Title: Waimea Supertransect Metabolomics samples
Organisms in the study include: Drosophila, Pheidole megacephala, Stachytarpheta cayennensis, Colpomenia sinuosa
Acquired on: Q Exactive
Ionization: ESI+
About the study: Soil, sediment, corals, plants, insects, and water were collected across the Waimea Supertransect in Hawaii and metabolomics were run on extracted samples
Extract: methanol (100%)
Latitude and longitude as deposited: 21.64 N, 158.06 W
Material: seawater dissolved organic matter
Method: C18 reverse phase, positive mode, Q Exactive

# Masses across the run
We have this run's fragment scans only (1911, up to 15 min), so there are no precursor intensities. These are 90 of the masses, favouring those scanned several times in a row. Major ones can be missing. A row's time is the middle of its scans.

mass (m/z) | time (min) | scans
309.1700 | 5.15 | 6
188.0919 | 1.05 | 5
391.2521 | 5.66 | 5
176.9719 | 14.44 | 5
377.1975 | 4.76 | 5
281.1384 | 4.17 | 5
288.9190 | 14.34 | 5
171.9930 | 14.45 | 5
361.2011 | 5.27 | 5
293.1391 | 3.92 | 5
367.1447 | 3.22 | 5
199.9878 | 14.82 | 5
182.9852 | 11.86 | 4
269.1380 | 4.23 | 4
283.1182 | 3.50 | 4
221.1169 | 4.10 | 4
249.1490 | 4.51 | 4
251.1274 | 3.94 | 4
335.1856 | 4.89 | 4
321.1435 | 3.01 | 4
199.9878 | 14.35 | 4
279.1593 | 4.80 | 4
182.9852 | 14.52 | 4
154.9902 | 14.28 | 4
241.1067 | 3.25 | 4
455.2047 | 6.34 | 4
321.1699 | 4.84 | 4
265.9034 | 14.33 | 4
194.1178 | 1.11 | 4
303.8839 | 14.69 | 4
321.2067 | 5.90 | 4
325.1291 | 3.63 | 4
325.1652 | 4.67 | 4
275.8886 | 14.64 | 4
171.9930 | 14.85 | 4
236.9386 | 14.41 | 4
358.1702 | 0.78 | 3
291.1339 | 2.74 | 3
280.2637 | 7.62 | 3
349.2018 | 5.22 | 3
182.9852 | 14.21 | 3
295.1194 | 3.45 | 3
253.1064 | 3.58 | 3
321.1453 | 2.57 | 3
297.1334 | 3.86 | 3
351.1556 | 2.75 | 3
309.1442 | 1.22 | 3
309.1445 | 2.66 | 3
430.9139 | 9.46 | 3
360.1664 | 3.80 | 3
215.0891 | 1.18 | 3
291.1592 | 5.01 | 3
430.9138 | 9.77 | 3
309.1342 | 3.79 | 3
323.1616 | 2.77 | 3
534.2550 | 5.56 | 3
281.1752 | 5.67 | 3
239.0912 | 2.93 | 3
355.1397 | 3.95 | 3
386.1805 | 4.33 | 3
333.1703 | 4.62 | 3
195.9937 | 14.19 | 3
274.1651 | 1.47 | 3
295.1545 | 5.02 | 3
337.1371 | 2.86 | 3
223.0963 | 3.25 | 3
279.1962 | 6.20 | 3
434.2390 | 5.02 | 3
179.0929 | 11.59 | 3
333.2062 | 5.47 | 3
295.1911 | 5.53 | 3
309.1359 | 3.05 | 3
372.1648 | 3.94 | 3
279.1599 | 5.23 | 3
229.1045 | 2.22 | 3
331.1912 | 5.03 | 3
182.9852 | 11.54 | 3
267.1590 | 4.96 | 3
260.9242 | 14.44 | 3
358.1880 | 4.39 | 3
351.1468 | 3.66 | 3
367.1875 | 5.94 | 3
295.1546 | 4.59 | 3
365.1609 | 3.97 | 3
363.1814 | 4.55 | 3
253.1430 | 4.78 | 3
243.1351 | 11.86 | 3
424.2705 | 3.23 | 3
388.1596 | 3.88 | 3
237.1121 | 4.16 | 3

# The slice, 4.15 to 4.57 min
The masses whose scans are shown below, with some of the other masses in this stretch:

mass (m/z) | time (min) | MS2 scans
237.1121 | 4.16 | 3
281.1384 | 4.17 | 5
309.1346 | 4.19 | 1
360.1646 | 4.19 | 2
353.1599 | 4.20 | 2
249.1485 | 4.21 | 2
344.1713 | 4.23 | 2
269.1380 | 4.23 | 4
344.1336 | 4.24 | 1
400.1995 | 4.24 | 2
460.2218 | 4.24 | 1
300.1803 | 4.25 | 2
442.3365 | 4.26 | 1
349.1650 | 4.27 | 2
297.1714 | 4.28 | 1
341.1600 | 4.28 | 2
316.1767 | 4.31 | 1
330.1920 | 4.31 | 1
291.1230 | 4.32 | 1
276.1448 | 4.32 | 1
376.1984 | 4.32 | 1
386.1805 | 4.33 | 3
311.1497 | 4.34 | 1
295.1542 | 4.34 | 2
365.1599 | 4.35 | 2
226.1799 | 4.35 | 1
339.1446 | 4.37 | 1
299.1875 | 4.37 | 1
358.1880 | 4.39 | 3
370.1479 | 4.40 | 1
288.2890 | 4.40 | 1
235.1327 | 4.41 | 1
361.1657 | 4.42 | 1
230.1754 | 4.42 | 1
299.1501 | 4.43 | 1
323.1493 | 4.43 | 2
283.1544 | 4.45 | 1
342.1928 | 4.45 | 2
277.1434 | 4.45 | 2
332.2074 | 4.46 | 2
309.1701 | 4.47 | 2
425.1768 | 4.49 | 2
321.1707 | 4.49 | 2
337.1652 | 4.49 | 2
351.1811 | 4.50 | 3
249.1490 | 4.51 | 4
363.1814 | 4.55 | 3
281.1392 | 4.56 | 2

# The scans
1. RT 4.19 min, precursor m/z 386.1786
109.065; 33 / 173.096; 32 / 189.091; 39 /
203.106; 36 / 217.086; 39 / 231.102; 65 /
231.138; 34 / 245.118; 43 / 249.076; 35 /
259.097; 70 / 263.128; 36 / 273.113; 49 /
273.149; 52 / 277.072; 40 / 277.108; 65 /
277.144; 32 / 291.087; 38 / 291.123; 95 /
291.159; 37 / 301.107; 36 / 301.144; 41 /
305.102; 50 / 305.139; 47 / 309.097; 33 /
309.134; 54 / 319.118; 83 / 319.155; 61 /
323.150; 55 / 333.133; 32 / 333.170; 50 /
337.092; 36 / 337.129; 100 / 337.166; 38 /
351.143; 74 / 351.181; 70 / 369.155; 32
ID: Ion C18H28NO8+, likely [M+NH4]+ of C18H24O8; structure open. Estimated probability 0.96.

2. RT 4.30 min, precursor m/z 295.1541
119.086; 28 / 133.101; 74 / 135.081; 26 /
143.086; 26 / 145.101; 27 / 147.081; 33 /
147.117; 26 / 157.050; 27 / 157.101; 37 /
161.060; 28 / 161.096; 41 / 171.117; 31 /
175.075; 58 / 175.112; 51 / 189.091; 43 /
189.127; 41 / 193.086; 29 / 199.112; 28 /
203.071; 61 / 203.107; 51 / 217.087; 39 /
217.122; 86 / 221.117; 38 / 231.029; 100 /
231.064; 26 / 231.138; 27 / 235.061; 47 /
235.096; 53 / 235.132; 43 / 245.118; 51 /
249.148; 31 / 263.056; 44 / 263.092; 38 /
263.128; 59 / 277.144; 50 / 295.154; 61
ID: Precursor loses H2O to 277.144, CH4O to 263.128, CH2O2 to 249.148, C6H10O5 to 133.101. Ion C16H23O5+, likely [M+H]+ of C16H22O5; structure open. Estimated probability 0.85.

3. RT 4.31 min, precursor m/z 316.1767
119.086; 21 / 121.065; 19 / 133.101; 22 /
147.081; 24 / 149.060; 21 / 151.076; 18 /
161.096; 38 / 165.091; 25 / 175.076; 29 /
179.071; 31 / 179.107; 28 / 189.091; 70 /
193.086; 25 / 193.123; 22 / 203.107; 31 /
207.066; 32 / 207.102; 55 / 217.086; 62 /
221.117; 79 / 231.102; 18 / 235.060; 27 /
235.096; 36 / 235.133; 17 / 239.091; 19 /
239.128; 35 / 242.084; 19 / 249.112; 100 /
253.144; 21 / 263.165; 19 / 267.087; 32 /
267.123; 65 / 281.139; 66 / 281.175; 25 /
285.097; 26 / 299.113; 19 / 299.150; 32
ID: Ion C15H26NO6+, likely [M+NH4]+ of C15H22O6; structure open. Estimated probability 0.93.

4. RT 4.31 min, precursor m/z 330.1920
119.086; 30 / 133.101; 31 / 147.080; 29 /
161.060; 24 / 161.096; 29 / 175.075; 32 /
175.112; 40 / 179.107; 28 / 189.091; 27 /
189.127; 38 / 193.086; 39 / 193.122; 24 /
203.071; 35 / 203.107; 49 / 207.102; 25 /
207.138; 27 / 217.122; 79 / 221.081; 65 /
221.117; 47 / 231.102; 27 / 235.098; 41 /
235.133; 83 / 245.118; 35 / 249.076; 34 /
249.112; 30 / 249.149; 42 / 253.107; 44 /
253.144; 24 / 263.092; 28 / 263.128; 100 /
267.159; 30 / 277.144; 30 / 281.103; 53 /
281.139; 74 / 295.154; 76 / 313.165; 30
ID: Ion C16H28NO6+, likely [M+NH4]+ of C16H24O6; structure open. Estimated probability 0.93.

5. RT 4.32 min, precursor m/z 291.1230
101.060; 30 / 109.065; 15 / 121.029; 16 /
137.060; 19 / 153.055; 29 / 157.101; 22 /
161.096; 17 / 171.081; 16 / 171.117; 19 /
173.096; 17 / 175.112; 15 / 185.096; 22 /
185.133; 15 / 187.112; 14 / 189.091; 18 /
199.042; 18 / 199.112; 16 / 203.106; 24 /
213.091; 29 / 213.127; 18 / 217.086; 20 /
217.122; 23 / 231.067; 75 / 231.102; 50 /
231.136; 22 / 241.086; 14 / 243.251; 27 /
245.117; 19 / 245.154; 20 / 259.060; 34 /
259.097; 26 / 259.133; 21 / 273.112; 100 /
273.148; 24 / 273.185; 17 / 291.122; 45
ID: The ion is C16H19O5+. Estimated probability 0.99.

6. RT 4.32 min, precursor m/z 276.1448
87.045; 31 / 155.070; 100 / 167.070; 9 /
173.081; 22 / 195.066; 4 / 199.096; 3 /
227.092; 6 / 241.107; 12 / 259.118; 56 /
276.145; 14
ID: Ion C12H22NO6+, likely [M+NH4]+ of C12H18O6; structure open. Estimated probability 0.98.
Ranked candidates for C12H18O6 [M+NH4]+:
4,8,12-trimethyl-1,5,9-trioxacyclododecane-2,6,10-trione, CC1CC(=O)OC(C)CC(=O)OC(C)CC(=O)O1: 0.48
3,8,12-trimethyl-1,5,9-trioxacyclododecane-2,6,10-trione, CC1CC(=O)OCC(C)C(=O)OC(C)CC(=O)O1: 0.06
3-(3-but-3-enoyloxybutanoyloxy)butanoic acid, C=CCC(=O)OC(C)CC(=O)OC(C)CC(=O)O: 0.03
other: 0.43

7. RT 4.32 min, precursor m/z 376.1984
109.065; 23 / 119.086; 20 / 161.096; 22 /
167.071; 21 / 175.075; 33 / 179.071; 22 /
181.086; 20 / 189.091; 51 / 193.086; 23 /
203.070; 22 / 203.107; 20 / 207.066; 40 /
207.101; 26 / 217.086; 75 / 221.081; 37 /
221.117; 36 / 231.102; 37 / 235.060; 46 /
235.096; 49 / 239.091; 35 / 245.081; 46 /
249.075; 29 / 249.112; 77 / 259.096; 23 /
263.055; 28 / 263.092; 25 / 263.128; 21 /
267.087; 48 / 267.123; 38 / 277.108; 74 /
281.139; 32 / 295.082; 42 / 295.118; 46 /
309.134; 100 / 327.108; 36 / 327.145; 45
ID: By mass alone: 119.086 C9H11+, 109.065 C7H9O+. Formula: undetermined. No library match.

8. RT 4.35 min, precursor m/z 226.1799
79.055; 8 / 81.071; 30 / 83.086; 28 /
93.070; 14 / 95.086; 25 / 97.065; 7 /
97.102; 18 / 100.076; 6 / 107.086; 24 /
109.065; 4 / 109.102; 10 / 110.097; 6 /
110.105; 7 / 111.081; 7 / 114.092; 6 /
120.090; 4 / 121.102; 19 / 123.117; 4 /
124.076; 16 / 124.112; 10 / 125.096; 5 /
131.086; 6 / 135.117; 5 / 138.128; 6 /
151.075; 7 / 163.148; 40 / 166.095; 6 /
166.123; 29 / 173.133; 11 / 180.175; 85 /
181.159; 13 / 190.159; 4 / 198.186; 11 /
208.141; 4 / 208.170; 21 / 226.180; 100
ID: The ion is C13H24NO2+. Estimated probability 1.00.
Ranked candidates:
13-amino-13-oxotridecanoic acid, NC(=O)CCCCCCCCCCCC(=O)O as [M+H-H2O]+ (in silico): 0.09
azacyclotetradecane-2,14-dione, O=C1CCCCCCCCCCCC(=O)N1 as [M+H]+: 0.03
12-(methylamino)-12-oxododecanoic acid, CNC(=O)CCCCCCCCCCC(=O)O as [M+H-H2O]+: 0.03
other: 0.85

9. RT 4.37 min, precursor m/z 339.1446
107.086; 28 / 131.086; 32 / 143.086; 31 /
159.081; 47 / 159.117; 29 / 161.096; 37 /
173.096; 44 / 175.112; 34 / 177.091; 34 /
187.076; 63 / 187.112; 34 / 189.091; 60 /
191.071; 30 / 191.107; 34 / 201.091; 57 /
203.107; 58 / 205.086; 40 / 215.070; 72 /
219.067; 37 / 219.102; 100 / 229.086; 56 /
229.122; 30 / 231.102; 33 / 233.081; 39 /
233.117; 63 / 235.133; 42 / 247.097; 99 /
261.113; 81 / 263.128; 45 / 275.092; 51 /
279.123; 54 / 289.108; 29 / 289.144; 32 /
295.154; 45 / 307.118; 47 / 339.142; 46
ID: Precursor loses C2H4O2 to 279.123. Ion C17H23O7+, likely [M+H]+ of C17H22O7; structure open. Estimated probability 0.89.

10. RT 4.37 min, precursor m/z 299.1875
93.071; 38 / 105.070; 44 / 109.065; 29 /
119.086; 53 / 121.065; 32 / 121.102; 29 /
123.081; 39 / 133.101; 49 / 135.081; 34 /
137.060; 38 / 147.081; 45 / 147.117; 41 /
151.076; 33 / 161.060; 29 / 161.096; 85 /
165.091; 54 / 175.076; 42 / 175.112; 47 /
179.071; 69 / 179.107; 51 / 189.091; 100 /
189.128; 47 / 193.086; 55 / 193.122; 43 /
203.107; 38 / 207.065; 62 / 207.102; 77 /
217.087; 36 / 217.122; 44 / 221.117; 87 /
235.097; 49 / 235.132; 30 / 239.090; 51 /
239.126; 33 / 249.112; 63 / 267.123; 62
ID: By mass alone: 147.117 C11H15+, 133.101 C10H13+, 123.081 C8H11O+, 119.086 C9H11+, 105.070 C8H9+. Formula: undetermined. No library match.

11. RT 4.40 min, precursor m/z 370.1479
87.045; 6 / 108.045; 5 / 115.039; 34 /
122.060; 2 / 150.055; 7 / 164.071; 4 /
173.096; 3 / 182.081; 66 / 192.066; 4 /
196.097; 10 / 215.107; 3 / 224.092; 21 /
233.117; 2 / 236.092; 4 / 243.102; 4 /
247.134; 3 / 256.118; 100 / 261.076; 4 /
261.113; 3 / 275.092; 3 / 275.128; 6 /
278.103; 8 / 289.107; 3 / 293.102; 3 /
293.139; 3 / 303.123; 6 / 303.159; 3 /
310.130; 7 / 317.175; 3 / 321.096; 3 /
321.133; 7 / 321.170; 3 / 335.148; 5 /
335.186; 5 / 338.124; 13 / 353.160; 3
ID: Precursor loses CH4O to 338.124, C6H10O4 to 224.092. By mass alone: 115.039 C5H7O3+, 87.045 C4H7O2+. Formula candidates: C17H24NO8+, score 0.24. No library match.

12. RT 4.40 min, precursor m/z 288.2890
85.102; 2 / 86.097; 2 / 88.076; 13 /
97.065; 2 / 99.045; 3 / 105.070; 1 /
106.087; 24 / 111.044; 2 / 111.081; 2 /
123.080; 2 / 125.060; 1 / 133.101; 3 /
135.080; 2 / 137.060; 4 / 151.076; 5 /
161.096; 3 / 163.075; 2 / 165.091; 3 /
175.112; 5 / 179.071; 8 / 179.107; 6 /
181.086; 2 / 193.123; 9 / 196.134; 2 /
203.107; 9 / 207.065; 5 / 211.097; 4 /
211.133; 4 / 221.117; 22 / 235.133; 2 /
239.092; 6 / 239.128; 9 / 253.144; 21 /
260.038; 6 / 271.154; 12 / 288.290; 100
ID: Best ion formula, uncertain: C17H38NO2+.

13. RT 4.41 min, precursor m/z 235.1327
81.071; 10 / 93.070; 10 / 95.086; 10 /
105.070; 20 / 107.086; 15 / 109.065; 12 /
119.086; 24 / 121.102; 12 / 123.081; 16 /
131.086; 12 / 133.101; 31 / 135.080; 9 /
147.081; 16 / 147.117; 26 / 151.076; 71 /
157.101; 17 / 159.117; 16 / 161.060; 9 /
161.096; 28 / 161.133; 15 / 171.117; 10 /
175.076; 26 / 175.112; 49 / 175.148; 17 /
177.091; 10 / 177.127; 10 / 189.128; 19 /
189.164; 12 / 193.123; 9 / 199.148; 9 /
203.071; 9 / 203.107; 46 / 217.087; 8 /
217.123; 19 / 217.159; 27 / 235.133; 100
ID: The ion is C14H19O3+. Estimated probability 1.00.

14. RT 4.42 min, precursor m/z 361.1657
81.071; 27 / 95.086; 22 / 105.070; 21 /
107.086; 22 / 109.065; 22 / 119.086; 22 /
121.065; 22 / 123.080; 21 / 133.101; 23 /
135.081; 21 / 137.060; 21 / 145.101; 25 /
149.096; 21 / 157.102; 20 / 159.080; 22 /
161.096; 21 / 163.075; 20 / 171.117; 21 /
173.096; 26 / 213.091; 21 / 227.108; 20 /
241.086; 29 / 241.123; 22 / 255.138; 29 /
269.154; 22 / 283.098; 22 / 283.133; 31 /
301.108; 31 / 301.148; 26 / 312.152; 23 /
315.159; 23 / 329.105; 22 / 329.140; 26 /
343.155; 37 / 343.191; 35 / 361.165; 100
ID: The ion is C20H25O6+. Estimated probability 1.00.

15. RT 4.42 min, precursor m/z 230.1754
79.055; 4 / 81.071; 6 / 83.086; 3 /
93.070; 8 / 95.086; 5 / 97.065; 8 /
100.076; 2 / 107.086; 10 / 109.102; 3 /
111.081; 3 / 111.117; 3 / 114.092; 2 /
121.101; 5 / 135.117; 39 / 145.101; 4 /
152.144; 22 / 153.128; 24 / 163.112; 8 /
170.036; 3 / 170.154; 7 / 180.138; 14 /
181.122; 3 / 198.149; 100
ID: Ion C12H24NO3+, likely [M+H]+ of C12H23NO3; structure open. Estimated probability 1.00. Likely class: Fatty Acyls.

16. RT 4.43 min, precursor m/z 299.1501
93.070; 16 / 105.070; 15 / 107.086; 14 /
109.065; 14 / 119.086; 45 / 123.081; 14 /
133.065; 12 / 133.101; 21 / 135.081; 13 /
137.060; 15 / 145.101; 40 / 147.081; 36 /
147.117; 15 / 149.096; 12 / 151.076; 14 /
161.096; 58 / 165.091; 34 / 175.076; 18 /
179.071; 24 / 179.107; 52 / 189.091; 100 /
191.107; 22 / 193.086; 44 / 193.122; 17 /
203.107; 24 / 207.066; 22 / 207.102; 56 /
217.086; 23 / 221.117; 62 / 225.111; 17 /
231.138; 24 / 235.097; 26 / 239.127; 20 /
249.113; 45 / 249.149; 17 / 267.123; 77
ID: Ion C15H23O6+, likely [M+H]+ of C15H22O6; structure open. Estimated probability 0.90.

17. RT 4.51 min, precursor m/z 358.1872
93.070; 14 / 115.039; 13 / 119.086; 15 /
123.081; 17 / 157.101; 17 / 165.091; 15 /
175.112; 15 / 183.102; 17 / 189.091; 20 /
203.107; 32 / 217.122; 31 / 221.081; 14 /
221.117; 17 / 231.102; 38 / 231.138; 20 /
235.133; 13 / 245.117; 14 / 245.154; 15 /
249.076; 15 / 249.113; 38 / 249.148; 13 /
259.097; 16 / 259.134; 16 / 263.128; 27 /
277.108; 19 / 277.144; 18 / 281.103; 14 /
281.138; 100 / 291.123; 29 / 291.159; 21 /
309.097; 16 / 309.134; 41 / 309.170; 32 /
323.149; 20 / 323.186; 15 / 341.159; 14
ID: Ion C17H28NO7+, likely [M+NH4]+ of C17H24O7; structure open. Estimated probability 0.96.

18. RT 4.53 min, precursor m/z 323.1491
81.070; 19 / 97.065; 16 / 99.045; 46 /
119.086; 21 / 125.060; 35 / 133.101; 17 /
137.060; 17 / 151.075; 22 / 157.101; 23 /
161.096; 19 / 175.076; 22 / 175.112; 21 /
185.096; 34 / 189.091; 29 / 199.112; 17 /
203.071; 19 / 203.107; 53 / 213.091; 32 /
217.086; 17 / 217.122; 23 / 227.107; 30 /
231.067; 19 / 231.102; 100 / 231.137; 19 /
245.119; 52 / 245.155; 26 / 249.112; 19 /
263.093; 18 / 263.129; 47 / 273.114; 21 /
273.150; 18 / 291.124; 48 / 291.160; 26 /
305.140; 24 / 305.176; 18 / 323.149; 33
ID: The ion is C17H23O6+. Estimated probability 1.00.

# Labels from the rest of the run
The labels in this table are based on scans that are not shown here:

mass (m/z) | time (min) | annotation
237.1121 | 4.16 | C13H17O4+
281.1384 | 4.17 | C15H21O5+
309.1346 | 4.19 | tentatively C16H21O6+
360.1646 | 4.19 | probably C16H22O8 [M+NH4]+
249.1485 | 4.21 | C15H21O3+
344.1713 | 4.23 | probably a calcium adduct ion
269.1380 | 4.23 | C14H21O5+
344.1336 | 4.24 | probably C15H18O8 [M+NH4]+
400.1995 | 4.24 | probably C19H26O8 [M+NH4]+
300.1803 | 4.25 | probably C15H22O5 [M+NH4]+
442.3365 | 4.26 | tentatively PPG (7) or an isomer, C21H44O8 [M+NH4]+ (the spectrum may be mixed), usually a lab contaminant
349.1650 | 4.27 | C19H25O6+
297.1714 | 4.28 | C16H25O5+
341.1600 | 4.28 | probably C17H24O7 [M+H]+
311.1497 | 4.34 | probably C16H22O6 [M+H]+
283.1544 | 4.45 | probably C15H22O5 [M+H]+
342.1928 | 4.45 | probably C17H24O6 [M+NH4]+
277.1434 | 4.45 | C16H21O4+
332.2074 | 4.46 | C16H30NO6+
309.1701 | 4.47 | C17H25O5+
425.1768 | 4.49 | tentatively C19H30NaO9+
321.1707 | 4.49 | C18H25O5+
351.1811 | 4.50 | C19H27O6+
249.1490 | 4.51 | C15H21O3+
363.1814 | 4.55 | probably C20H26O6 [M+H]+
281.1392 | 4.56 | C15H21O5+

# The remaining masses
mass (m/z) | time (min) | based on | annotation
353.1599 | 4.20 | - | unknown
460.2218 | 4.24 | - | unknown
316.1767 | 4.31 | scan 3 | probably C15H22O6 [M+NH4]+
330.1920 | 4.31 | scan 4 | probably C16H24O6 [M+NH4]+
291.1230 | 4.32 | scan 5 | C16H19O5+
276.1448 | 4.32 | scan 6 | probably C12H18O6 [M+NH4]+
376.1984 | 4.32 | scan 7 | unknown
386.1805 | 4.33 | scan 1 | probably C18H24O8 [M+NH4]+
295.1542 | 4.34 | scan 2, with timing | probably [M+H-H2O]+ of the molecule that gives 330.1920 (C16H24O6)
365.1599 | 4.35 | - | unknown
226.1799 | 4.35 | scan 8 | C13H24NO2+
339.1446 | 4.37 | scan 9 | probably C17H22O7 [M+H]+
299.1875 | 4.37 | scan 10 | unknown
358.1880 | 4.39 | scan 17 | probably C17H24O7 [M+NH4]+
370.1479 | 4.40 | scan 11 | unknown
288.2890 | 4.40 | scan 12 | tentatively C17H38NO2+
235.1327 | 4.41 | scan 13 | C14H19O3+
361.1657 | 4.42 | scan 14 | C20H25O6+
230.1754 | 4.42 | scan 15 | probably C12H23NO3 [M+H]+
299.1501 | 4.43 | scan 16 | probably C15H22O6 [M+H]+
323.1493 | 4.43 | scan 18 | C17H23O6+
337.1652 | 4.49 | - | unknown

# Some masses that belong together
- At 4.31 min, 2 masses probably come from one molecule, C16H24O6: 330.1920 [M+NH4]+ and 295.1542 [M+H-H2O]+.